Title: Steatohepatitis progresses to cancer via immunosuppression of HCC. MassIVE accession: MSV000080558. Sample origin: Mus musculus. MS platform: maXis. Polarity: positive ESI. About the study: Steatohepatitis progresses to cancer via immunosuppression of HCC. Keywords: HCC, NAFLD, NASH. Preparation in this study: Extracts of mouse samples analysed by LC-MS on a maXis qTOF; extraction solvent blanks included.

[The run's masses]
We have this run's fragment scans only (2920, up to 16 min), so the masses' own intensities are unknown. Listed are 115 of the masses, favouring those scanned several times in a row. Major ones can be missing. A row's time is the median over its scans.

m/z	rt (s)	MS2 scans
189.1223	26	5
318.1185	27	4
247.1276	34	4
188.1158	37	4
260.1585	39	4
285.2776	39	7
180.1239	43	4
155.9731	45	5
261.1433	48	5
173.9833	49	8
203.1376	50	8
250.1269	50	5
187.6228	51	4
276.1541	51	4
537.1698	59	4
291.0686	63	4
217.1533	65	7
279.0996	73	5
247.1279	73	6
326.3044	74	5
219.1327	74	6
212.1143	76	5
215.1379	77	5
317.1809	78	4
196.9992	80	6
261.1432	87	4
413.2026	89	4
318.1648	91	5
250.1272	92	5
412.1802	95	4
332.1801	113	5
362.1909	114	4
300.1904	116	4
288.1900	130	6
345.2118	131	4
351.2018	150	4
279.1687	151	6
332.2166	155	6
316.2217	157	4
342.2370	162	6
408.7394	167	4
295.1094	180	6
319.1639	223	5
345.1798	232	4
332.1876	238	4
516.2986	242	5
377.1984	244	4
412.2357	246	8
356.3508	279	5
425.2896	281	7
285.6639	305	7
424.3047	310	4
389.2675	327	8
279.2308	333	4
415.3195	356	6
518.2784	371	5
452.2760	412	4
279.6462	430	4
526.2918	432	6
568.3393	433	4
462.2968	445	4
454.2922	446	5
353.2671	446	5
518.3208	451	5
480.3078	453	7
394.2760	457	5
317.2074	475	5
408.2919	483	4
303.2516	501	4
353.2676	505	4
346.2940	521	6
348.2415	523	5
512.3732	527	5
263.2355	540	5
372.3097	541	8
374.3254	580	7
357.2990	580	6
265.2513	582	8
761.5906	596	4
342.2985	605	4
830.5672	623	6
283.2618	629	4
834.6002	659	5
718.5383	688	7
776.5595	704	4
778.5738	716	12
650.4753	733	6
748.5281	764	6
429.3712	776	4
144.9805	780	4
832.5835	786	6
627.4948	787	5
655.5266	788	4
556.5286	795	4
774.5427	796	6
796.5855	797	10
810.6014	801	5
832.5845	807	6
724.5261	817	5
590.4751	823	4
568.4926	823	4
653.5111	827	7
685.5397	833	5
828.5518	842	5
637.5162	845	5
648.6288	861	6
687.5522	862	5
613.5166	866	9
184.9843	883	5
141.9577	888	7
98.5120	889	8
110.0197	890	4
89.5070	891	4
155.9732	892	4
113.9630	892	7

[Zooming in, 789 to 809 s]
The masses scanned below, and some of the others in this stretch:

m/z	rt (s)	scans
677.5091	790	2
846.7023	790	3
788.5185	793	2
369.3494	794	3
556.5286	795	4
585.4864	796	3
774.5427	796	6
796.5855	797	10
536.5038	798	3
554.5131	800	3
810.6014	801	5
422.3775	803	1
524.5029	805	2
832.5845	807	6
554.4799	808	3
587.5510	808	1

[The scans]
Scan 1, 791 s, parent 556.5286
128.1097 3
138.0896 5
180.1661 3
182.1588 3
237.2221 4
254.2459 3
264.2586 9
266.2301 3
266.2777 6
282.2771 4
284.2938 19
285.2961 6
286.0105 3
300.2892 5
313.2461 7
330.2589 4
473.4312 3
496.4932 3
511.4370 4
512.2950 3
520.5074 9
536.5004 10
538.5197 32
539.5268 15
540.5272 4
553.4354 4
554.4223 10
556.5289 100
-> Tentatively the lipid Cer 34:0;O3 (C34H69NO4, [M+H]+). (p = 0.58).
Peak assignments: 556.5289 C34H70NO4+ precursor | 538.5197 C34H68NO3+ | 520.5074 C34H66NO2+ | 300.2892 C18H38NO2+ | 284.2938 C18H38NO+ | 282.2771 C18H36NO+ | 254.2459 C16H32NO+ | 237.2221 C16H29O+ | 138.0896 C8H12NO+

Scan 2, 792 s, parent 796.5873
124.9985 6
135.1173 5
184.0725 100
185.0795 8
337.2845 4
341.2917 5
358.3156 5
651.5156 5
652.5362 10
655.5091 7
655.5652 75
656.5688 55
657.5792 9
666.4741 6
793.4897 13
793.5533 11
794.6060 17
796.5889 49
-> Composition C45H83NO8P+; not identified further. (p = 0.98). Likely class: Glycerophospholipids.
Peak assignments: 796.5889 C45H83NO8P+ precursor | 657.5792 C43H77O4+ | 656.5688 C39H79NO4P+ | 655.5652 C43H75O4+ | 652.5362 C39H75NO4P+ | 185.0795 C9H13O4+ | 184.0725 C5H15NO4P+ | 135.1173 C10H15+ | 124.9985 C2H6O4P+

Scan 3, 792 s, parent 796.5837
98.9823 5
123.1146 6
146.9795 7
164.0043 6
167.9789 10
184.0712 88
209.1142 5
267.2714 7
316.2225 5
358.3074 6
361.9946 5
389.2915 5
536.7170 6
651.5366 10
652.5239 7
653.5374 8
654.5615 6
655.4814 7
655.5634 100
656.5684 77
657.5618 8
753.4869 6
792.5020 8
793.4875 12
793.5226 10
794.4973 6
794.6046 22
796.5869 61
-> Composition C45H83NO8P+; not identified further. (p = 0.99). Likely class: Glycerophospholipids.
Peak assignments: 796.5869 C45H83NO8P+ precursor | 656.5684 C39H79NO4P+ | 655.5634 C43H75O4+ | 651.5366 C43H71O4+ | 358.3074 C24H40NO+ | 209.1142 C12H17O3+ | 184.0712 C5H15NO4P+ | 98.9823 H4O4P+

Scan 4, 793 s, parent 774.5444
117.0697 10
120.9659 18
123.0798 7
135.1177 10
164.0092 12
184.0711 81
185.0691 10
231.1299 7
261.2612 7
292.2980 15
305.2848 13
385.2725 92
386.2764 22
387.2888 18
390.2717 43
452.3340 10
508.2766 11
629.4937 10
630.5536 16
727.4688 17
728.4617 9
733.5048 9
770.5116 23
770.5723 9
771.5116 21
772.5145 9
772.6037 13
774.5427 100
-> Best ion formula, uncertain: C45H77NO7P+. (p = 0.82). Likely class: Glycerophospholipids.
Peak assignments: 774.5427 C45H77NO7P+ precursor | 630.5536 C44H72NO+ | 629.4937 C43H65O3+ | 508.2766 C27H43NO6P+ | 390.2717 C20H41NO4P+ | 387.2888 C25H39O3+ | 305.2848 C21H37O+ | 292.2980 C20H38N+ | 184.0711 C5H15NO4P+ | 164.0092 C4H7NO4P+ | 135.1177 C10H15+ | 123.0798 C8H11O+ | 117.0697 C9H9+

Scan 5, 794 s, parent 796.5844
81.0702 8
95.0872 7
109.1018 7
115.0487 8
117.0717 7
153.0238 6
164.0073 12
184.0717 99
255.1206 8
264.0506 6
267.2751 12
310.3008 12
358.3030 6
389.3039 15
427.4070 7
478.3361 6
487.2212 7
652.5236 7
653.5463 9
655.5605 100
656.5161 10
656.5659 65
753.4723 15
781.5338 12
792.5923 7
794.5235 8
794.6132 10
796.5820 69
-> Composition C45H83NO8P+; not identified further. (p = 0.98). Likely class: Glycerophospholipids.
Peak assignments: 796.5820 C45H83NO8P+ precursor | 656.5659 C39H79NO4P+ | 655.5605 C43H75O4+ | 389.3039 C25H41O3+ | 255.1206 C13H19O5+ | 184.0717 C5H15NO4P+ | 109.1018 C8H13+ | 81.0702 C6H9+

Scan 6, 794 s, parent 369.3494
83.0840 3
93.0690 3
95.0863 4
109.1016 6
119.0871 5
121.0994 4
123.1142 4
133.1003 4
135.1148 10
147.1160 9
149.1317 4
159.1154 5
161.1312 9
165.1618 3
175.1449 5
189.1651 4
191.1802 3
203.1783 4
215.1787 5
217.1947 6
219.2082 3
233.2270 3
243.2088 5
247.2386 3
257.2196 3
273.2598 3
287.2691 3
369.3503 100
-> Composition C27H45+; not identified further. (p = 1.00). Likely class: Steroids and steroid derivatives.
Peak assignments: 247.2386 C18H31+ | 243.2088 C18H27+ | 233.2270 C17H29+ | 219.2082 C16H27+ | 217.1947 C16H25+ | 215.1787 C16H23+ | 203.1783 C15H23+ | 191.1802 C14H23+ | 165.1618 C12H21+ | 161.1312 C12H17+ | 159.1154 C12H15+ | 149.1317 C11H17+ | 147.1160 C11H15+ | 135.1148 C10H15+ | 133.1003 C10H13+ | 121.0994 C9H13+ | 109.1016 C8H13+ | 95.0863 C7H11+ | 93.0690 C7H9+ | 83.0840 C6H11+

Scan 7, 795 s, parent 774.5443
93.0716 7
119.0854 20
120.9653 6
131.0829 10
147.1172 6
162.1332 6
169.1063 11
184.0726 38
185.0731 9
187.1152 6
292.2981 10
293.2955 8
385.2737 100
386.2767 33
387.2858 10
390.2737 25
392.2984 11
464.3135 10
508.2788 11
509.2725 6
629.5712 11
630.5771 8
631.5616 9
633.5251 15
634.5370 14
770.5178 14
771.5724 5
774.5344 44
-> Composition C45H77NO7P+; not identified further. (p = 0.94). Likely class: Glycerophospholipids.
Peak assignments: 774.5344 C45H77NO7P+ precursor | 633.5251 C43H69O3+ | 631.5616 C41H75O4+ | 508.2788 C27H43NO6P+ | 387.2858 C25H39O3+ | 385.2737 C25H37O3+ | 292.2981 C20H38N+ | 184.0726 C5H15NO4P+ | 147.1172 C11H15+ | 119.0854 C9H11+

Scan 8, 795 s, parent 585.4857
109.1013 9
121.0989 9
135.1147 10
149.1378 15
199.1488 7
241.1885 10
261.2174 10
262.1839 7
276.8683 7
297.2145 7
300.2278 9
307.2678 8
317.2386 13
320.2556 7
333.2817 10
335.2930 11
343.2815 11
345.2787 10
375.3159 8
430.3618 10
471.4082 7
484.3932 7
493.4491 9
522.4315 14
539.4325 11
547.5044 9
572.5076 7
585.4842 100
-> Composition C38H65O4+; not identified further. This scan alone may not settle the call.

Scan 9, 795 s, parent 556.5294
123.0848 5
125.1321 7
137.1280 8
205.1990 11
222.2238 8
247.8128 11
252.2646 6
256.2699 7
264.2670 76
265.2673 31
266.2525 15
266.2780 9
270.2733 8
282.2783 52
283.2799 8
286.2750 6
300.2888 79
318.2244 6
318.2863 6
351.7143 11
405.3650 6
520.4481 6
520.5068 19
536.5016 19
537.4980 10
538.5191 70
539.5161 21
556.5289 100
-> Likely the lipid Cer 34:0;O3 (C34H69NO4, [M+H]+). This scan alone may not settle the call. (p = 0.73).
Peak assignments: 556.5289 C34H70NO4+ precursor | 538.5191 C34H68NO3+ | 520.5068 C34H66NO2+ | 300.2888 C18H38NO2+ | 286.2750 C17H36NO2+ | 282.2783 C18H36NO+ | 264.2670 C18H34N+ | 125.1321 C9H17+

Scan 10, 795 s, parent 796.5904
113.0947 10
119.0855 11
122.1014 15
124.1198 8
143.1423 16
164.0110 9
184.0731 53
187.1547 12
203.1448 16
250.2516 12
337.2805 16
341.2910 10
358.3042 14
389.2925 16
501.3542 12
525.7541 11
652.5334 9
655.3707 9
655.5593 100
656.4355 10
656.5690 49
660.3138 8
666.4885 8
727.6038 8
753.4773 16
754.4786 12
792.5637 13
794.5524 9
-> Likely the lipid PE 40:4 (C45H82NO8P, [M+H]+). This scan alone may not settle the call. (p = 0.77).
Peak assignments: 656.5690 C39H79NO4P+ | 655.5593 C43H75O4+ | 250.2516 C17H32N+ | 143.1423 C9H19O+ | 119.0855 C9H11+ | 113.0947 C7H13O+

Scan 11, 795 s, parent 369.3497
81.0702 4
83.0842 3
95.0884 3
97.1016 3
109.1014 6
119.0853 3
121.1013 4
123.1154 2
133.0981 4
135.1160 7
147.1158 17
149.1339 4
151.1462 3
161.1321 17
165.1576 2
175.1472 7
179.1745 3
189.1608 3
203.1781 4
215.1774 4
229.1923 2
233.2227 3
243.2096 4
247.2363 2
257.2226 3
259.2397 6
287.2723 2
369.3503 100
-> Composition C27H45+; not identified further. (p = 1.00). Likely class: Steroids and steroid derivatives.
Peak assignments: 369.3503 C27H45+ precursor | 287.2723 C21H35+ | 259.2397 C19H31+ | 257.2226 C19H29+ | 243.2096 C18H27+ | 229.1923 C17H25+ | 215.1774 C16H23+ | 203.1781 C15H23+ | 175.1472 C13H19+ | 161.1321 C12H17+ | 151.1462 C11H19+ | 147.1158 C11H15+ | 135.1160 C10H15+ | 123.1154 C9H15+ | 121.1013 C9H13+ | 119.0853 C9H11+ | 109.1014 C8H13+ | 97.1016 C7H13+ | 83.0842 C6H11+ | 81.0702 C6H9+

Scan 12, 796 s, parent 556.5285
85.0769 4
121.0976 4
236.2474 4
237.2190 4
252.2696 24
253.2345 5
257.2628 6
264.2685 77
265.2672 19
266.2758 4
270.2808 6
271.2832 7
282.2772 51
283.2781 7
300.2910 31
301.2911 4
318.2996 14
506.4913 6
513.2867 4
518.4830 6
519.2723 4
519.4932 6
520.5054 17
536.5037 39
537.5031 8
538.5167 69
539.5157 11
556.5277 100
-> Composition C34H70NO4+; not identified further. (p = 1.00). Likely class: Sphingolipids.
Peak assignments: 556.5277 C34H70NO4+ precursor | 538.5167 C34H68NO3+ | 520.5054 C34H66NO2+ | 506.4913 C33H64NO2+ | 318.2996 C18H40NO3+ | 300.2910 C18H38NO2+ | 282.2772 C18H36NO+ | 264.2685 C18H34N+ | 252.2696 C17H34N+ | 237.2190 C16H29O+

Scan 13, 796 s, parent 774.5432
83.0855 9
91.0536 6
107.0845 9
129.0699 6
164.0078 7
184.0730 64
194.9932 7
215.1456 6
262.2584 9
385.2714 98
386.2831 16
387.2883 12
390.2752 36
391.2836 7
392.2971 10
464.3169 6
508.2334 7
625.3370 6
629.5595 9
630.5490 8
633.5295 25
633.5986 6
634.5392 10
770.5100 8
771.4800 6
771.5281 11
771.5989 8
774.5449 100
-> Composition C45H77NO7P+; not identified further. (p = 0.96). Likely class: Glycerophospholipids.
Peak assignments: 774.5449 C45H77NO7P+ precursor | 464.3169 C30H42NO3+ | 391.2836 C24H39O4+ | 387.2883 C25H39O3+ | 129.0699 C10H9+ | 107.0845 C8H11+ | 91.0536 C7H7+ | 83.0855 C6H11+

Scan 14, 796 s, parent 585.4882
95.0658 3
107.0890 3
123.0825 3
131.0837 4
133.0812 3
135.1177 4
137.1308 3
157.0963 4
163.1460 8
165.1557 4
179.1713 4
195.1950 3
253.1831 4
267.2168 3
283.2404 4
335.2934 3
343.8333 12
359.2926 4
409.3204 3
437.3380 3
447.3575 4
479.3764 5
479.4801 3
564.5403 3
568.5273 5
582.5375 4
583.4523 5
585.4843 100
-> Best ion formula, uncertain: C38H65O4+. This scan alone may not settle the call.

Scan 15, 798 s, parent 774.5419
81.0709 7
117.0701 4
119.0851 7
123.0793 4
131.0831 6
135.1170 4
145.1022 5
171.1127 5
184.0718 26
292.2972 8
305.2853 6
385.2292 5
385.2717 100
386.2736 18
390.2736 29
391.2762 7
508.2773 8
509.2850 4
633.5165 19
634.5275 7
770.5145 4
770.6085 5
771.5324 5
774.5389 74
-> Composition C45H77NO7P+; not identified further. (p = 1.00). Likely class: Glycerophospholipids.
Peak assignments: 774.5389 C45H77NO7P+ precursor | 634.5275 C39H73NO3P+ | 508.2773 C27H43NO6P+ | 305.2853 C21H37O+ | 292.2972 C20H38N+ | 184.0718 C5H15NO4P+ | 135.1170 C10H15+ | 123.0793 C8H11O+ | 119.0851 C9H11+ | 117.0701 C9H9+ | 81.0709 C6H9+

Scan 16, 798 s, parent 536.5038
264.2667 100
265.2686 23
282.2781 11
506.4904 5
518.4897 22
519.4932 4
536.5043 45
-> [M+H]+ of Cer 18:1;O2/16:1, C34H65NO3 (rule-based lipid annotation). Double-bond positions are not determined.
Peak assignments: 536.5043 C34H66NO3+ precursor | 518.4897 C34H64NO2+ | 506.4904 C33H64NO2+ | 282.2781 C18H36NO+ | 264.2667 C18H34N+

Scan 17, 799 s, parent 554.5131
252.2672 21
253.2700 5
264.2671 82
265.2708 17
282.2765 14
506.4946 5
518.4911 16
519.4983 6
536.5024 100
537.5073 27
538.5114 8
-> C34H67NO4, [M+H]+: Cer 34:1;O3 or an isomer (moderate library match). (ceramide).
Peak assignments: 536.5024 C34H66NO3+ | 518.4911 C34H64NO2+ | 506.4946 C33H64NO2+ | 282.2765 C18H36NO+ | 252.2672 C17H34N+

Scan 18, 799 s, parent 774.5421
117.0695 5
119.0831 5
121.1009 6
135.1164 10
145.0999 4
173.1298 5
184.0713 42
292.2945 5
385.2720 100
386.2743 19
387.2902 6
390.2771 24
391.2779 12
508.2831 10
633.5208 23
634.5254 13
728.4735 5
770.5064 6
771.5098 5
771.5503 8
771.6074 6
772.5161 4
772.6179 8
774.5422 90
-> Composition C45H77NO7P+; not identified further. (p = 1.00). Likely class: Glycerophospholipids.
Peak assignments: 774.5422 C45H77NO7P+ precursor | 634.5254 C39H73NO3P+ | 633.5208 C43H69O3+ | 508.2831 C27H43NO6P+ | 184.0713 C5H15NO4P+ | 145.0999 C11H13+ | 135.1164 C10H15+ | 121.1009 C9H13+ | 117.0695 C9H9+

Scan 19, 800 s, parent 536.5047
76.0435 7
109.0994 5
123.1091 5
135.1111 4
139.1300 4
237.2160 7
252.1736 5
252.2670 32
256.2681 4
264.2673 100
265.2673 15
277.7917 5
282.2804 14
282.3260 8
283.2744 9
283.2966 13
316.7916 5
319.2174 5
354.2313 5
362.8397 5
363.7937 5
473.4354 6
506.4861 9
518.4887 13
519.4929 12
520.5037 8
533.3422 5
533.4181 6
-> Elutes with scan 17, and the two masses fit one molecule, C34H67NO4, as [M+H]+ there and [M+H-H2O]+ here. From this scan alone: Cer 18:1;O2/16:1, C34H65NO3, [M+H]+; ceramide by its class-specific fragments. Double-bond positions are not determined.
Peak assignments: 518.4887 C34H64NO2+ | 506.4861 C33H64NO2+ | 473.4354 C32H57O2+ | 283.2966 C19H39O+ | 282.2804 C18H36NO+ | 264.2673 C18H34N+ | 252.2670 C17H34N+ | 109.0994 C8H13+

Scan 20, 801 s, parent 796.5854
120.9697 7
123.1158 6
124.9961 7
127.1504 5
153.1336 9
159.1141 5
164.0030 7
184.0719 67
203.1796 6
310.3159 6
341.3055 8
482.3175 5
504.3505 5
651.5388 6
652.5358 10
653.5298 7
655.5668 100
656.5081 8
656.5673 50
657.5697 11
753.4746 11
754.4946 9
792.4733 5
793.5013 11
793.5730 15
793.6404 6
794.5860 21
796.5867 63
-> Composition C45H83NO8P+; not identified further. (p = 0.97). Likely class: Glycerophospholipids.
Peak assignments: 796.5867 C45H83NO8P+ precursor | 655.5668 C43H75O4+ | 652.5358 C39H75NO4P+ | 482.3175 C23H49NO7P+ | 341.3055 C21H41O3+ | 203.1796 C15H23+ | 184.0719 C5H15NO4P+ | 123.1158 C9H15+

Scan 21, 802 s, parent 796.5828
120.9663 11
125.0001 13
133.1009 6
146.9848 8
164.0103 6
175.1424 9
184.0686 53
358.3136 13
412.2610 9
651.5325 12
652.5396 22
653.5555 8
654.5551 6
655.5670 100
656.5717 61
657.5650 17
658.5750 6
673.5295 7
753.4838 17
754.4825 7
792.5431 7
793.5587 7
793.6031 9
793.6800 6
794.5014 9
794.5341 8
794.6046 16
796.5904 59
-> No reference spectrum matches. Formula: undetermined. Neutral losses: C2H8NO4P to 655.5670. Small ions: 133.1009 C10H13+.

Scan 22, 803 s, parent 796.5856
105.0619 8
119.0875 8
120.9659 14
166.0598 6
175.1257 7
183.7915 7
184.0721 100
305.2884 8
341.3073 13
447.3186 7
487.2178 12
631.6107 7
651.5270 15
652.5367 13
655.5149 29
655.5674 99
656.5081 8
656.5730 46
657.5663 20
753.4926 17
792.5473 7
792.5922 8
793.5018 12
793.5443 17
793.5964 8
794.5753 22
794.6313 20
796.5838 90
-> Best ion formula, uncertain: C45H83NO8P+. (p = 0.88). Likely class: Glycerophospholipids.
Peak assignments: 796.5838 C45H83NO8P+ precursor | 655.5674 C43H75O4+ | 652.5367 C39H75NO4P+ | 447.3186 C24H48O5P+ | 184.0721 C5H15NO4P+

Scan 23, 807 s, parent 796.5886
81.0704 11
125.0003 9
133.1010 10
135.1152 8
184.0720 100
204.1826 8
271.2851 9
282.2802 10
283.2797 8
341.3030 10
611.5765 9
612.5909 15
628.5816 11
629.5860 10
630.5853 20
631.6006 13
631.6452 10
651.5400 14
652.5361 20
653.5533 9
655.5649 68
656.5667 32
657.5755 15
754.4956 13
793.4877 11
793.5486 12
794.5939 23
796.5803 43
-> Best ion formula, uncertain: C45H83NO8P+. (p = 0.59). Likely class: Glycerophospholipids.
Peak assignments: 796.5803 C45H83NO8P+ precursor | 655.5649 C43H75O4+ | 652.5361 C39H75NO4P+ | 631.6006 C42H79O3+ | 629.5860 C42H77O3+ | 612.5909 C38H78NO4+ | 611.5765 C42H75O2+ | 341.3030 C21H41O3+ | 282.2802 C18H36NO+ | 184.0720 C5H15NO4P+ | 135.1152 C10H15+ | 133.1010 C10H13+ | 125.0003 C2H6O4P+ | 81.0704 C6H9+

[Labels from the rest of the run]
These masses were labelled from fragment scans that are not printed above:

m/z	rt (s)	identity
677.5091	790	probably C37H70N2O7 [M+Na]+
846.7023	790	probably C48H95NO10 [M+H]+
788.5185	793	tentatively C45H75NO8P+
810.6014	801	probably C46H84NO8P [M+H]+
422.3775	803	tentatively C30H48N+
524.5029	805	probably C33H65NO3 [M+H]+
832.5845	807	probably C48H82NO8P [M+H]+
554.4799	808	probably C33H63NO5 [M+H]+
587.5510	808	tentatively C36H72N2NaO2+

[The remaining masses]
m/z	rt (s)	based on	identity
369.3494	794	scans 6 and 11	C27H45+
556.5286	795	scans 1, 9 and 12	likely Cer 34:0;O3, C34H69NO4 [M+H]+
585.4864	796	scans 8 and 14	probably C38H65O4+
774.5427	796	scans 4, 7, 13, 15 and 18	tentatively C45H77NO7P+
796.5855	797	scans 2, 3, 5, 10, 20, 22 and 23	likely PE 40:4, C45H82NO8P [M+H]+
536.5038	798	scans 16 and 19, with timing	Cer 18:1;O2/16:1, C34H65NO3 [M+H]+, though it may just be [M+H-H2O]+ of the molecule that gives 554.5131 (tentatively Cer 34:1;O3 or an isomer)
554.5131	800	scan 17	tentatively Cer 34:1;O3 or an isomer, C34H67NO4 [M+H]+